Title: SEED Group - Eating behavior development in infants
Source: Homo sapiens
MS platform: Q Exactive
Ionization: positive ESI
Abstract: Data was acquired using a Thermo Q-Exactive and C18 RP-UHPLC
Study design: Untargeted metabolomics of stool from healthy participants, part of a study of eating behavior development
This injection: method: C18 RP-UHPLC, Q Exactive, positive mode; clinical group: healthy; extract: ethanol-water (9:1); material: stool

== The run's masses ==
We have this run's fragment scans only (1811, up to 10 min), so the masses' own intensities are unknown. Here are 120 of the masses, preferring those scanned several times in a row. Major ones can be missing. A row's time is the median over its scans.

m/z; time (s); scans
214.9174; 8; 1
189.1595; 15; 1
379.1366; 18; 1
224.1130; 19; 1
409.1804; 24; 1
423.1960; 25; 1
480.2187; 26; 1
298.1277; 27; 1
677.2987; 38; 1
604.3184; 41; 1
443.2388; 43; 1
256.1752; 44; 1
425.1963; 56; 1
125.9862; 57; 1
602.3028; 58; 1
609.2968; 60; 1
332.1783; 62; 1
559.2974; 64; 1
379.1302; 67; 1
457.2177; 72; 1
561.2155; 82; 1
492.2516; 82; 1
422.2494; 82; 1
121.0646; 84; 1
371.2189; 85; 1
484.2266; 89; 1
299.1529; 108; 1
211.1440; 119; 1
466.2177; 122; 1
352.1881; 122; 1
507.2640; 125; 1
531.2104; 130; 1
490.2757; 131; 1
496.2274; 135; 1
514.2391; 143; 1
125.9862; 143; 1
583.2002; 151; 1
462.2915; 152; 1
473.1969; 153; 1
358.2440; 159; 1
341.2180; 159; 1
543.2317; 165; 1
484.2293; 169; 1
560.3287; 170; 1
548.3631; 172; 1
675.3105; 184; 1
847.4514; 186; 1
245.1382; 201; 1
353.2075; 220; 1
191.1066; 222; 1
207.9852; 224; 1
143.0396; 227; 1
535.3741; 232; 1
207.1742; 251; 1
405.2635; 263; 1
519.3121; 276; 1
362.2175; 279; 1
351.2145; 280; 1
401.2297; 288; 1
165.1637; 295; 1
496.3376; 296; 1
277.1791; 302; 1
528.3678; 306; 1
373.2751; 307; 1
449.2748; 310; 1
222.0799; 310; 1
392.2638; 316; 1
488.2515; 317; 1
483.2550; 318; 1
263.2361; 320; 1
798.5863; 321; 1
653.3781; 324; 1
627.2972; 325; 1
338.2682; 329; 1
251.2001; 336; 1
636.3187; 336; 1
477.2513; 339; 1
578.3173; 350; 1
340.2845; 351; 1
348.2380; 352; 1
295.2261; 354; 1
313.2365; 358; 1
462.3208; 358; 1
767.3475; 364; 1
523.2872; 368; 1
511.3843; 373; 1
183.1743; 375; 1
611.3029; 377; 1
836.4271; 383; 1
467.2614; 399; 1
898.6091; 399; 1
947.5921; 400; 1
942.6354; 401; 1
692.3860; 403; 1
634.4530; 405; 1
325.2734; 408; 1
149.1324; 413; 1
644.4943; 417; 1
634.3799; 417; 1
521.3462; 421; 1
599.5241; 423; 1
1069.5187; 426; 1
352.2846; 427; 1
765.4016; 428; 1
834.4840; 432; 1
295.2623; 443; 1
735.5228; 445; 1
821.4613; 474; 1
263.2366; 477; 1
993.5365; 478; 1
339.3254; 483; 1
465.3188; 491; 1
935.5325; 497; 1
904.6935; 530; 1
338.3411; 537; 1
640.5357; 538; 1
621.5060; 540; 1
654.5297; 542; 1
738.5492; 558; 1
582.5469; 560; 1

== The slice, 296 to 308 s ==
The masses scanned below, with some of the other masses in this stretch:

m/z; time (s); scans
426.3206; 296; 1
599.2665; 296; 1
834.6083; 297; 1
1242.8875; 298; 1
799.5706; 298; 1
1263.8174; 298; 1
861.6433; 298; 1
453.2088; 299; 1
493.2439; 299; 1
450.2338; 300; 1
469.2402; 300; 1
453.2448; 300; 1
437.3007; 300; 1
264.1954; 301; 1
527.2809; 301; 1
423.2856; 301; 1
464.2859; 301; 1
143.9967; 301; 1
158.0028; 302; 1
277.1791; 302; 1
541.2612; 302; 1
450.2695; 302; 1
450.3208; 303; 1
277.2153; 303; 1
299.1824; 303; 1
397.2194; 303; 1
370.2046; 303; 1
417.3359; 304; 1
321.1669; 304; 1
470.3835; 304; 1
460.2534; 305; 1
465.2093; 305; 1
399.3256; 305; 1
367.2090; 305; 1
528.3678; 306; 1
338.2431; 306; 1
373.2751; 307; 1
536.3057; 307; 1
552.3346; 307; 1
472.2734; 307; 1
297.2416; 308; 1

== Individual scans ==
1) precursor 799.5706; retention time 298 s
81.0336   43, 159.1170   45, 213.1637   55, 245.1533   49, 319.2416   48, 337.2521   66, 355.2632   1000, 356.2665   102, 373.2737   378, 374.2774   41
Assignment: Ion formula C48H79O9+; adduct and structure open. This ion alone may not settle the call. Estimated probability 0.98.
Peak assignments:
- 373.2737: C24H37O3+
- 355.2632: C24H35O2+
- 337.2521: C24H33O+
- 319.2416: C24H31+
- 245.1533: C16H21O2+
- 213.1637: C16H21+
- 159.1170: C12H15+
- 81.0336: C5H5O+

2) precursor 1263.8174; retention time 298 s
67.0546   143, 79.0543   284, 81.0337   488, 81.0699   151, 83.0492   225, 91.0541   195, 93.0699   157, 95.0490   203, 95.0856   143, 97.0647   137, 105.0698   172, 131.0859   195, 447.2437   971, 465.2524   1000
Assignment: Low-mass fragments fit 131.0859 C10H11+, 105.0698 C8H9+, 97.0647 C6H9O+, 95.0856 C7H11+, 95.0490 C6H7O+, 93.0699 C7H9+, 91.0541 C7H7+, 83.0492 C5H7O+, 81.0699 C6H9+, 81.0337 C5H5O+, 79.0543 C6H7+, 67.0546 C5H7+.

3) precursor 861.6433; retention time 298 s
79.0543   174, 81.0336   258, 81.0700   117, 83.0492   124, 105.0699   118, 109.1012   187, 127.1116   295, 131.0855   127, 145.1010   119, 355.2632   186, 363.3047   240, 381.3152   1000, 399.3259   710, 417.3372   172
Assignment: Low-mass fragments fit 145.1010 C11H13+, 131.0855 C10H11+, 127.1116 C8H15O+, 109.1012 C8H13+, 105.0699 C8H9+, 83.0492 C5H7O+, 81.0700 C6H9+, 81.0336 C5H5O+, 79.0543 C6H7+.

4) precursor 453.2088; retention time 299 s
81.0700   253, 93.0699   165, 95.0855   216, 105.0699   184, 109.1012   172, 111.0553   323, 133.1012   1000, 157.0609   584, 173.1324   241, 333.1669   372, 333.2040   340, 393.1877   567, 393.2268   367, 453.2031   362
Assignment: Ion C21H34NaO9+, likely [M+Na]+ of C21H34O9; structure open. Estimated probability 0.89.
Peak assignments:
- 393.1877: C19H30NaO7+
- 333.2040: C18H30NaO4+
- 333.1669: C17H26NaO5+
- 173.1324: C13H17+
- 133.1012: C10H13+
- 109.1012: C8H13+
- 105.0699: C8H9+
- 95.0855: C7H11+
- 93.0699: C7H9+
- 81.0700: C6H9+

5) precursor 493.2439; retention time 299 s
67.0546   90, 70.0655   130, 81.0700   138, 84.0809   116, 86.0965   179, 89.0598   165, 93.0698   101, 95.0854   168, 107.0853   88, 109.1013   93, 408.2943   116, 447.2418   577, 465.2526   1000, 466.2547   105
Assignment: Low-mass fragments fit 109.1013 C8H13+, 107.0853 C8H11+, 95.0854 C7H11+, 93.0698 C7H9+, 89.0598 C4H9O2+, 86.0965 C5H12N+, 84.0809 C5H10N+, 81.0700 C6H9+, 70.0655 C4H8N+, 67.0546 C5H7+.

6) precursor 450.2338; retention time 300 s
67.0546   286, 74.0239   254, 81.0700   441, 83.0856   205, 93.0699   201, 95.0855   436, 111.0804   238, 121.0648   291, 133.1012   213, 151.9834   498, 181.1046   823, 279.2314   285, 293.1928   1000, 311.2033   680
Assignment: Low-mass fragments fit 133.1012 C10H13+, 121.0648 C8H9O+, 111.0804 C7H11O+, 95.0855 C7H11+, 93.0699 C7H9+, 83.0856 C6H11+, 81.0700 C6H9+, 74.0239 C2H4NO2+, 67.0546 C5H7+. Formula candidates: C21H40NO5S2+, score 0.10.

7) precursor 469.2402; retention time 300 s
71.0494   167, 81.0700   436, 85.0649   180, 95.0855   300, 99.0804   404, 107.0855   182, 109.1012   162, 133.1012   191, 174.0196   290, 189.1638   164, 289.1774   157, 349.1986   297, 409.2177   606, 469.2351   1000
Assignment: Precursor loses C6H12O6 to 289.1774. Low-mass fragments fit 133.1012 C10H13+, 109.1012 C8H13+, 107.0855 C8H11+, 99.0804 C6H11O+, 95.0855 C7H11+, 85.0649 C5H9O+, 81.0700 C6H9+, 71.0494 C4H7O+.

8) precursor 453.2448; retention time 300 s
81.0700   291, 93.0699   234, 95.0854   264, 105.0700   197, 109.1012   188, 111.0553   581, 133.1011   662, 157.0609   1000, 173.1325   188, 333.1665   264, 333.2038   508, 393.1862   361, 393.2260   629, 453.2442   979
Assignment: Low-mass fragments fit 173.1325 C13H17+, 157.0609 C6H9N2O3+, 133.1011 C10H13+, 111.0553 C5H7N2O+, 109.1012 C8H13+, 105.0700 C8H9+, 95.0854 C7H11+, 93.0699 C7H9+, 81.0700 C6H9+. Formula candidates: C20H33N6O6+, score 0.28.

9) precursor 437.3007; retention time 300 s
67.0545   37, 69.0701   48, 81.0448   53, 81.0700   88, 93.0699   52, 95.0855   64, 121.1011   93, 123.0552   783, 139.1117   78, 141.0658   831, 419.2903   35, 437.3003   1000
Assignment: Ion C24H41N2O5+, likely [M+H]+ of C24H40N2O5; structure open. Estimated probability 0.77.
Peak assignments:
- 437.3003: C24H41N2O5+ precursor
- 419.2903: C24H39N2O4+
- 141.0658: C6H9N2O2+
- 139.1117: C9H15O+
- 123.0552: C6H7N2O+
- 95.0855: C7H11+
- 93.0699: C7H9+
- 81.0700: C6H9+
- 81.0448: C4H5N2+
- 69.0701: C5H9+
- 67.0545: C5H7+

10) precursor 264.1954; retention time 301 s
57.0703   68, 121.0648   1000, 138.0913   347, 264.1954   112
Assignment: C16H25NO2, [M+H]+, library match (level 2). SMILES CCCCCCCC(=O)NCCc1ccc(O)cc1.
Peak assignments:
- 264.1954: C16H26NO2+ precursor
- 138.0913: C8H12NO+
- 121.0648: C8H9O+
- 57.0703: C4H9+ (*CCCC)

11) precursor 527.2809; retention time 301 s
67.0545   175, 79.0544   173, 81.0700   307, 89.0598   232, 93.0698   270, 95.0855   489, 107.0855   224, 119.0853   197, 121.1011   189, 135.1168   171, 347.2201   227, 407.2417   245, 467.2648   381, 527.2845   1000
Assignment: Low-mass fragments fit 135.1168 C10H15+, 119.0853 C9H11+, 107.0855 C8H11+, 95.0855 C7H11+, 93.0698 C7H9+, 89.0598 C4H9O2+, 81.0700 C6H9+, 79.0544 C6H7+, 67.0545 C5H7+.

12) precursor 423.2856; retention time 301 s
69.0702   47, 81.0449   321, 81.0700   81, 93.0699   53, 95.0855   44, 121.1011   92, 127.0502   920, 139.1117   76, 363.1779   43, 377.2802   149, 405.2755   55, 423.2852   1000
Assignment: Tentative composition C26H40NaO3+. This ion alone may not settle the call. Some main peaks are unassigned, so the spectrum may be mixed.

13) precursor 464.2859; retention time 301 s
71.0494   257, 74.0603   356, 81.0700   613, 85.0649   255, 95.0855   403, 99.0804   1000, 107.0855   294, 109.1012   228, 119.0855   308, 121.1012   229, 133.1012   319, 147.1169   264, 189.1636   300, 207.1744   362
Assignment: Tentative composition C22H42NO9+. This scan alone may not settle the call. Estimated probability 0.73.
Peak assignments:
- 207.1744: C14H23O+
- 189.1636: C14H21+
- 147.1169: C11H15+
- 133.1012: C10H13+
- 119.0855: C9H11+
- 109.1012: C8H13+
- 107.0855: C8H11+
- 99.0804: C6H11O+
- 95.0855: C7H11+
- 85.0649: C5H9O+
- 81.0700: C6H9+
- 74.0603: C3H8NO+
- 71.0494: C4H7O+

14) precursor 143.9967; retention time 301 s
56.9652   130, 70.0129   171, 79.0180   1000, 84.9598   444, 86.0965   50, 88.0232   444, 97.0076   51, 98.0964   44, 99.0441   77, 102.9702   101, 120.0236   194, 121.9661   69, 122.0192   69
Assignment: Low-mass fragments fit 79.0180 C5H3O+.

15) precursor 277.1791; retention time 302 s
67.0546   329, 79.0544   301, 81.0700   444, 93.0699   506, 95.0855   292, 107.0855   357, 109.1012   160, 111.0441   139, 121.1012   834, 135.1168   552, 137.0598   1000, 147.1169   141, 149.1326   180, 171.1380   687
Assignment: Ion formula C17H25O3+; adduct and structure open. Estimated probability 1.00.
Peak assignments:
- 171.1380: C10H19O2+
- 149.1326: C11H17+
- 147.1169: C11H15+
- 137.0598: C8H9O2+
- 135.1168: C10H15+
- 111.0441: C6H7O2+
- 109.1012: C8H13+
- 107.0855: C8H11+
- 95.0855: C7H11+
- 93.0699: C7H9+
- 81.0700: C6H9+
- 79.0544: C6H7+
- 67.0546: C5H7+

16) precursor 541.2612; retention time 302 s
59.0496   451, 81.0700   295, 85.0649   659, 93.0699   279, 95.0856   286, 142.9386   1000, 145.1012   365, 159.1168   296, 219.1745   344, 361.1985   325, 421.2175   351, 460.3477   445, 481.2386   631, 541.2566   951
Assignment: Precursor loses C6H12O6 to 361.1985. Low-mass fragments fit 159.1168 C12H15+, 145.1012 C11H13+, 95.0856 C7H11+, 93.0699 C7H9+, 85.0649 C5H9O+, 81.0700 C6H9+, 59.0496 C3H7O+.

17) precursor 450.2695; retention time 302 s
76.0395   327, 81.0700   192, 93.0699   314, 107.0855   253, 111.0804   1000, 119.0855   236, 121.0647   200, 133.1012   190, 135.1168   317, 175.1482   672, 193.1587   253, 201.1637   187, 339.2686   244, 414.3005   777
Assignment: Ion formula C21H40NO9+; adduct and structure open. Estimated probability 0.98.
Peak assignments:
- 201.1637: C15H21+
- 193.1587: C13H21O+
- 175.1482: C13H19+
- 135.1168: C10H15+
- 133.1012: C10H13+
- 121.0647: C8H9O+
- 119.0855: C9H11+
- 111.0804: C7H11O+
- 107.0855: C8H11+
- 93.0699: C7H9+
- 81.0700: C6H9+

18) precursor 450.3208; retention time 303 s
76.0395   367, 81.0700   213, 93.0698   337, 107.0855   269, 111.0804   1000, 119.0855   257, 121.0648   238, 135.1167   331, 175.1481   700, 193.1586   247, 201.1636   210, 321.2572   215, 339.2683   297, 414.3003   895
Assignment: [M+H]+ of C26H43NO5: Glycoursodeoxycholic acid, CC(CCC(=O)NCC(=O)O)C1CCC2C3C(O)CC4CC(O)CCC4(C)C3CCC12C, or an isomer much like it. Estimated probability 0.95. Class: Steroids and steroid derivatives.
Possible structures for C26H43NO5 [M+H]+ (probability):
- Glycoursodeoxycholic acid, CC(CCC(=O)NCC(=O)O)C1CCC2C3C(O)CC4CC(O)CCC4(C)C3CCC12C 35%
- glycodeoxycholic acid, CC(CCC(=O)NCC(=O)O)C1CCC2C3CCC4CC(O)CCC4(C)C3CC(O)C12C 10%
- Glycohyodeoxycholic acid, CC(CCC(=O)NCC(=O)O)C1CCC2C3CC(O)C4CC(O)CCC4(C)C3CCC12C 5%
- other 50%
Peak assignments:
- 414.3003: C26H40NO3+
- 339.2683: C24H35O+
- 321.2572: C24H33+
- 201.1636: C15H21+
- 193.1586: C13H21O+
- 175.1481: C13H19+
- 135.1167: C10H15+
- 121.0648: C8H9O+
- 119.0855: C9H11+
- 111.0804: C7H11O+
- 107.0855: C8H11+
- 93.0698: C7H9+
- 81.0700: C6H9+
- 76.0395: C2H6NO2+

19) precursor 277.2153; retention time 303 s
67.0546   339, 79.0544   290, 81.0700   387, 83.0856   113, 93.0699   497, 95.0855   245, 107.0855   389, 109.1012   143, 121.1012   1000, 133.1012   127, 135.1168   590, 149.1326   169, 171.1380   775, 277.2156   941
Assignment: Ion formula C18H29O2+; adduct and structure open. Estimated probability 1.00.
Peak assignments:
- 277.2156: C18H29O2+ precursor
- 171.1380: C10H19O2+
- 149.1326: C11H17+
- 135.1168: C10H15+
- 133.1012: C10H13+
- 109.1012: C8H13+
- 107.0855: C8H11+
- 95.0855: C7H11+
- 93.0699: C7H9+
- 83.0856: C6H11+
- 81.0700: C6H9+
- 79.0544: C6H7+
- 67.0546: C5H7+

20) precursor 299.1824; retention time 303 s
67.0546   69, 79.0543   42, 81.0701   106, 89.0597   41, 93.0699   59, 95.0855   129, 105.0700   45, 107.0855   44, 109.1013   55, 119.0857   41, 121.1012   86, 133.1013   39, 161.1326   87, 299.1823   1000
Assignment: Low-mass fragments fit 161.1326 C12H17+, 133.1013 C10H13+, 119.0857 C9H11+, 109.1013 C8H13+, 107.0855 C8H11+, 105.0700 C8H9+, 95.0855 C7H11+, 93.0699 C7H9+, 89.0597 C4H9O2+, 81.0701 C6H9+, 79.0543 C6H7+, 67.0546 C5H7+.

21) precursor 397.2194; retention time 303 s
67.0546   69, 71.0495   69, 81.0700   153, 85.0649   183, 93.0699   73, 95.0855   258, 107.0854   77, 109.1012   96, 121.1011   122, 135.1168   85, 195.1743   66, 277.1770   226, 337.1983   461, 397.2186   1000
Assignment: Precursor loses C2H4O2 to 337.1983. Low-mass fragments fit 135.1168 C10H15+, 109.1012 C8H13+, 107.0854 C8H11+, 95.0855 C7H11+, 93.0699 C7H9+, 85.0649 C5H9O+, 81.0700 C6H9+, 71.0495 C4H7O+, 67.0546 C5H7+.

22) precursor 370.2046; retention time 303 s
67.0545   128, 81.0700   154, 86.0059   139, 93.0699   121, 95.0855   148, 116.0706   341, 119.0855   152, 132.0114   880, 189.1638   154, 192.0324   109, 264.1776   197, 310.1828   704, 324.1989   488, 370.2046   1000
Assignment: Ion C19H32NO4S+, likely [M+H]+ of C19H31NO4S; structure open. Estimated probability 0.88.
Peak assignments:
- 370.2046: C19H32NO4S+ precursor
- 324.1989: C18H30NO2S+
- 310.1828: C17H28NO2S+
- 264.1776: C16H26NS+
- 192.0324: C6H10NO4S+
- 189.1638: C14H21+
- 132.0114: C4H6NO2S+
- 119.0855: C9H11+
- 116.0706: C5H10NO2+
- 95.0855: C7H11+
- 93.0699: C7H9+
- 86.0059: C3H4NS+
- 81.0700: C6H9+
- 67.0545: C5H7+

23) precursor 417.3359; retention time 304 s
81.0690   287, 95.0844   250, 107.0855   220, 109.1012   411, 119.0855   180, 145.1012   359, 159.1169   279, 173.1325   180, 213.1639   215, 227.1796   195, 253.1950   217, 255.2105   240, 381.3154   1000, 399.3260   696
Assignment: Ion formula C27H45O3+; adduct and structure open. Estimated probability 1.00.
Peak assignments:
- 399.3260: C27H43O2+
- 381.3154: C27H41O+
- 255.2105: C19H27+
- 227.1796: C17H23+
- 213.1639: C16H21+
- 173.1325: C13H17+
- 159.1169: C12H15+
- 145.1012: C11H13+
- 119.0855: C9H11+
- 109.1012: C8H13+
- 107.0855: C8H11+
- 81.0690: C6H9+

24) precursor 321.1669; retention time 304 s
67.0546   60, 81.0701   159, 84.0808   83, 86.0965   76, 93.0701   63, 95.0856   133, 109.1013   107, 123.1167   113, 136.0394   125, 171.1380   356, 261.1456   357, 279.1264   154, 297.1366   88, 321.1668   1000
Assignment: Precursor loses C2H4O2 to 261.1456. Low-mass fragments fit 171.1380 C10H19O2+, 123.1167 C9H15+, 109.1013 C8H13+, 95.0856 C7H11+, 93.0701 C7H9+, 86.0965 C5H12N+, 84.0808 C5H10N+, 81.0701 C6H9+, 67.0546 C5H7+.

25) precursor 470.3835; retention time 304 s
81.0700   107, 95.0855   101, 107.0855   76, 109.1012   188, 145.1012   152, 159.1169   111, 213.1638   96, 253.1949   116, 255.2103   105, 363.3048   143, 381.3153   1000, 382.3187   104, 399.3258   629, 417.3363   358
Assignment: Ion C27H52NO5+, likely [M+NH4]+ of C27H48O5; structure open. Estimated probability 0.99.
Possible structures for C27H48O5 [M+NH4]+ (probability):
- 5beta-Bufol, CC(CCCC(C)(O)CO)C1CCC2C3C(O)CC4CC(O)CCC4(C)C3CC(O)C12C 14%
- 5b-Cholestane-3a,7a,12a,24,25-pentol, CC(CCC(O)C(C)(C)O)C1CCC2C3C(O)CC4CC(O)CCC4(C)C3CC(O)C12C 8%
- 5b-Cholestane-3a,7a,12a,23R,25-pentol, CC(CC(O)CC(C)(C)O)C1CCC2C3C(O)CC4CC(O)CCC4(C)C3CC(O)C12C 5%
- 5beta-cholestane-3alpha,7alpha,12alpha,24,26-pentol, CC(CO)C(O)CCC(C)C1CCC2C3C(O)CC4CC(O)CCC4(C)C3CC(O)C12C 4%
- other 69%
Peak assignments:
- 417.3363: C27H45O3+
- 399.3258: C27H43O2+
- 381.3153: C27H41O+
- 255.2103: C19H27+
- 253.1949: C19H25+
- 213.1638: C16H21+
- 159.1169: C12H15+
- 145.1012: C11H13+
- 109.1012: C8H13+
- 107.0855: C8H11+
- 95.0855: C7H11+
- 81.0700: C6H9+

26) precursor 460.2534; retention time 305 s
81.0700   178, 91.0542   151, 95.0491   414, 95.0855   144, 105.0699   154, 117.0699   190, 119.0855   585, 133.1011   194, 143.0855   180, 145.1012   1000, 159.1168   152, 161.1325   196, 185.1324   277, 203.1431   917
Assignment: Ion C22H38NO9+, likely [M+NH4]+ of C22H34O9; structure open. Estimated probability 0.96.
Peak assignments:
- 203.1431: C14H19O+
- 185.1324: C14H17+
- 161.1325: C12H17+
- 159.1168: C12H15+
- 145.1012: C11H13+
- 143.0855: C11H11+
- 133.1011: C10H13+
- 119.0855: C9H11+
- 117.0699: C9H9+
- 105.0699: C8H9+
- 95.0855: C7H11+
- 95.0491: C6H7O+
- 91.0542: C7H7+
- 81.0700: C6H9+

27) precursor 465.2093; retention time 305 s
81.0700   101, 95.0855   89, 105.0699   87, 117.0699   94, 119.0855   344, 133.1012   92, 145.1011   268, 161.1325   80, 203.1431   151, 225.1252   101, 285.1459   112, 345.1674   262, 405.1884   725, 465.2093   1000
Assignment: Comes out with scan 26, and together they fit one molecule, C22H34O9, as [M+NH4]+ there and [M+Na]+ here. The ion is then C22H34NaO9+.
Peak assignments:
- 465.2093: C22H34NaO9+ precursor
- 405.1884: C20H30NaO7+
- 345.1674: C18H26NaO5+
- 285.1459: C16H22NaO3+
- 225.1252: C14H18NaO+
- 203.1431: C14H19O+
- 161.1325: C12H17+
- 145.1011: C11H13+
- 133.1012: C10H13+
- 119.0855: C9H11+
- 117.0699: C9H9+
- 105.0699: C8H9+
- 95.0855: C7H11+
- 81.0700: C6H9+

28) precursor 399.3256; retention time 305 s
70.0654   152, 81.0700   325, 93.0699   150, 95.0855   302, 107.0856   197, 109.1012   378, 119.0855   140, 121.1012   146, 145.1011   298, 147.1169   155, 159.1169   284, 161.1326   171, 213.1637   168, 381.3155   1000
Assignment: Level 4: C27H43O2+.
Peak assignments:
- 381.3155: C27H41O+
- 213.1637: C16H21+
- 161.1326: C12H17+
- 159.1169: C12H15+
- 147.1169: C11H15+
- 145.1011: C11H13+
- 119.0855: C9H11+
- 109.1012: C8H13+
- 107.0856: C8H11+
- 95.0855: C7H11+
- 93.0699: C7H9+
- 81.0700: C6H9+

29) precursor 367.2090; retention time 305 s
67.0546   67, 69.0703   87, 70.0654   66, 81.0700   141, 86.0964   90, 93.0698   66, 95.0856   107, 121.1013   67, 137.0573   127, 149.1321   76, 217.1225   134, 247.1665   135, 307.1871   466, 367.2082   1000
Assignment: Precursor loses C2H4O2 to 307.1871. Low-mass fragments fit 149.1321 C11H17+, 95.0856 C7H11+, 93.0698 C7H9+, 86.0964 C5H12N+, 81.0700 C6H9+, 70.0654 C4H8N+, 69.0703 C5H9+, 67.0546 C5H7+.

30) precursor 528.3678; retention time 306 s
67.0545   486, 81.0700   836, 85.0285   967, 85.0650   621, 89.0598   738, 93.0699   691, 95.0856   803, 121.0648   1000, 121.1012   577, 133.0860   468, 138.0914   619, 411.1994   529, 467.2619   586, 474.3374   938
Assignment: Tentative composition C32H50NO5+. Estimated probability 0.79.
Peak assignments:
- 474.3374: C32H44NO2+
- 138.0914: C8H12NO+
- 121.0648: C8H9O+
- 95.0856: C7H11+
- 93.0699: C7H9+
- 85.0650: C5H9O+
- 85.0285: C4H5O2+
- 81.0700: C6H9+
- 67.0545: C5H7+

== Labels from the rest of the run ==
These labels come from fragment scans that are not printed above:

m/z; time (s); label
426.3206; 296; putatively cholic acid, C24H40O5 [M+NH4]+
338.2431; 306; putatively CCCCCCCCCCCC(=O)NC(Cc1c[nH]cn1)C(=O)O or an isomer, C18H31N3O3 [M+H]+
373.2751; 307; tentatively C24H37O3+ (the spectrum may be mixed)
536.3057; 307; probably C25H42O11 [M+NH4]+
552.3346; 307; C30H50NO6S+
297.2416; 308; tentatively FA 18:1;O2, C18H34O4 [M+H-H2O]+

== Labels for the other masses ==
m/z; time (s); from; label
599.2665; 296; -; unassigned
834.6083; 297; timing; probably [2M+NH4]+ of the molecule that gives 426.3206 (putatively cholic acid)
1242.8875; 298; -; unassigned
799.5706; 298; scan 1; probably C48H79O9+
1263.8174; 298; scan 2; unassigned
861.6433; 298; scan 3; unassigned
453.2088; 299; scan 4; probably C21H34O9 [M+Na]+
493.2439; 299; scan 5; unassigned
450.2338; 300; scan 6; unassigned
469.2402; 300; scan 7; unassigned
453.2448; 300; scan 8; unassigned
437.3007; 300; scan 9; probably C24H40N2O5 [M+H]+
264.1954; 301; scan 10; putatively CCCCCCCC(=O)NCCc1ccc(O)cc1, C16H25NO2 [M+H]+
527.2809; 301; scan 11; unassigned
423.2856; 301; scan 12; tentatively C26H40NaO3+ (the spectrum may be mixed)
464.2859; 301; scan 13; tentatively C22H42NO9+
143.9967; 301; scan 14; unassigned
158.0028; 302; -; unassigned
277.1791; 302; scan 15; C17H25O3+
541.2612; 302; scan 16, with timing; probably [M+Na]+ of the molecule that gives 536.3057 (C25H42O11)
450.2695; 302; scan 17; C21H40NO9+
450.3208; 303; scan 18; Glycoursodeoxycholic acid or an isomer, C26H43NO5 [M+H]+
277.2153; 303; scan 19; C18H29O2+
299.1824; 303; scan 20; unassigned
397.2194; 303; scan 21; unassigned
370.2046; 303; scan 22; probably C19H31NO4S [M+H]+
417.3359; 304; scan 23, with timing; probably [M+H-2H2O]+ of the molecule that gives 470.3835 (C27H48O5)
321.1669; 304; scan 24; unassigned
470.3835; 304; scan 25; probably C27H48O5 [M+NH4]+
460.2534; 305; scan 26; probably C22H34O9 [M+NH4]+
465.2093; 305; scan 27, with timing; probably [M+Na]+ of the molecule that gives 460.2534 (C22H34O9)
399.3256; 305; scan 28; C27H43O2+
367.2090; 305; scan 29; unassigned
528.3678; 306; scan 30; tentatively C32H50NO5+
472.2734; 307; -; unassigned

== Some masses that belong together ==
- At 296 s, 2 masses probably come from one molecule, putatively cholic acid (C24H40O5): 426.3206 [M+NH4]+ and 834.6083 [2M+NH4]+.
- At 304 s, 2 masses probably come from one molecule, C27H48O5: 470.3835 [M+NH4]+ and 417.3359 [M+H-2H2O]+.
- At 305 s, 2 masses probably come from one molecule, C22H34O9: 460.2534 [M+NH4]+ and 465.2093 [M+Na]+.
- At 307 s, 2 masses probably come from one molecule, C25H42O11: 536.3057 [M+NH4]+ and 541.2612 [M+Na]+.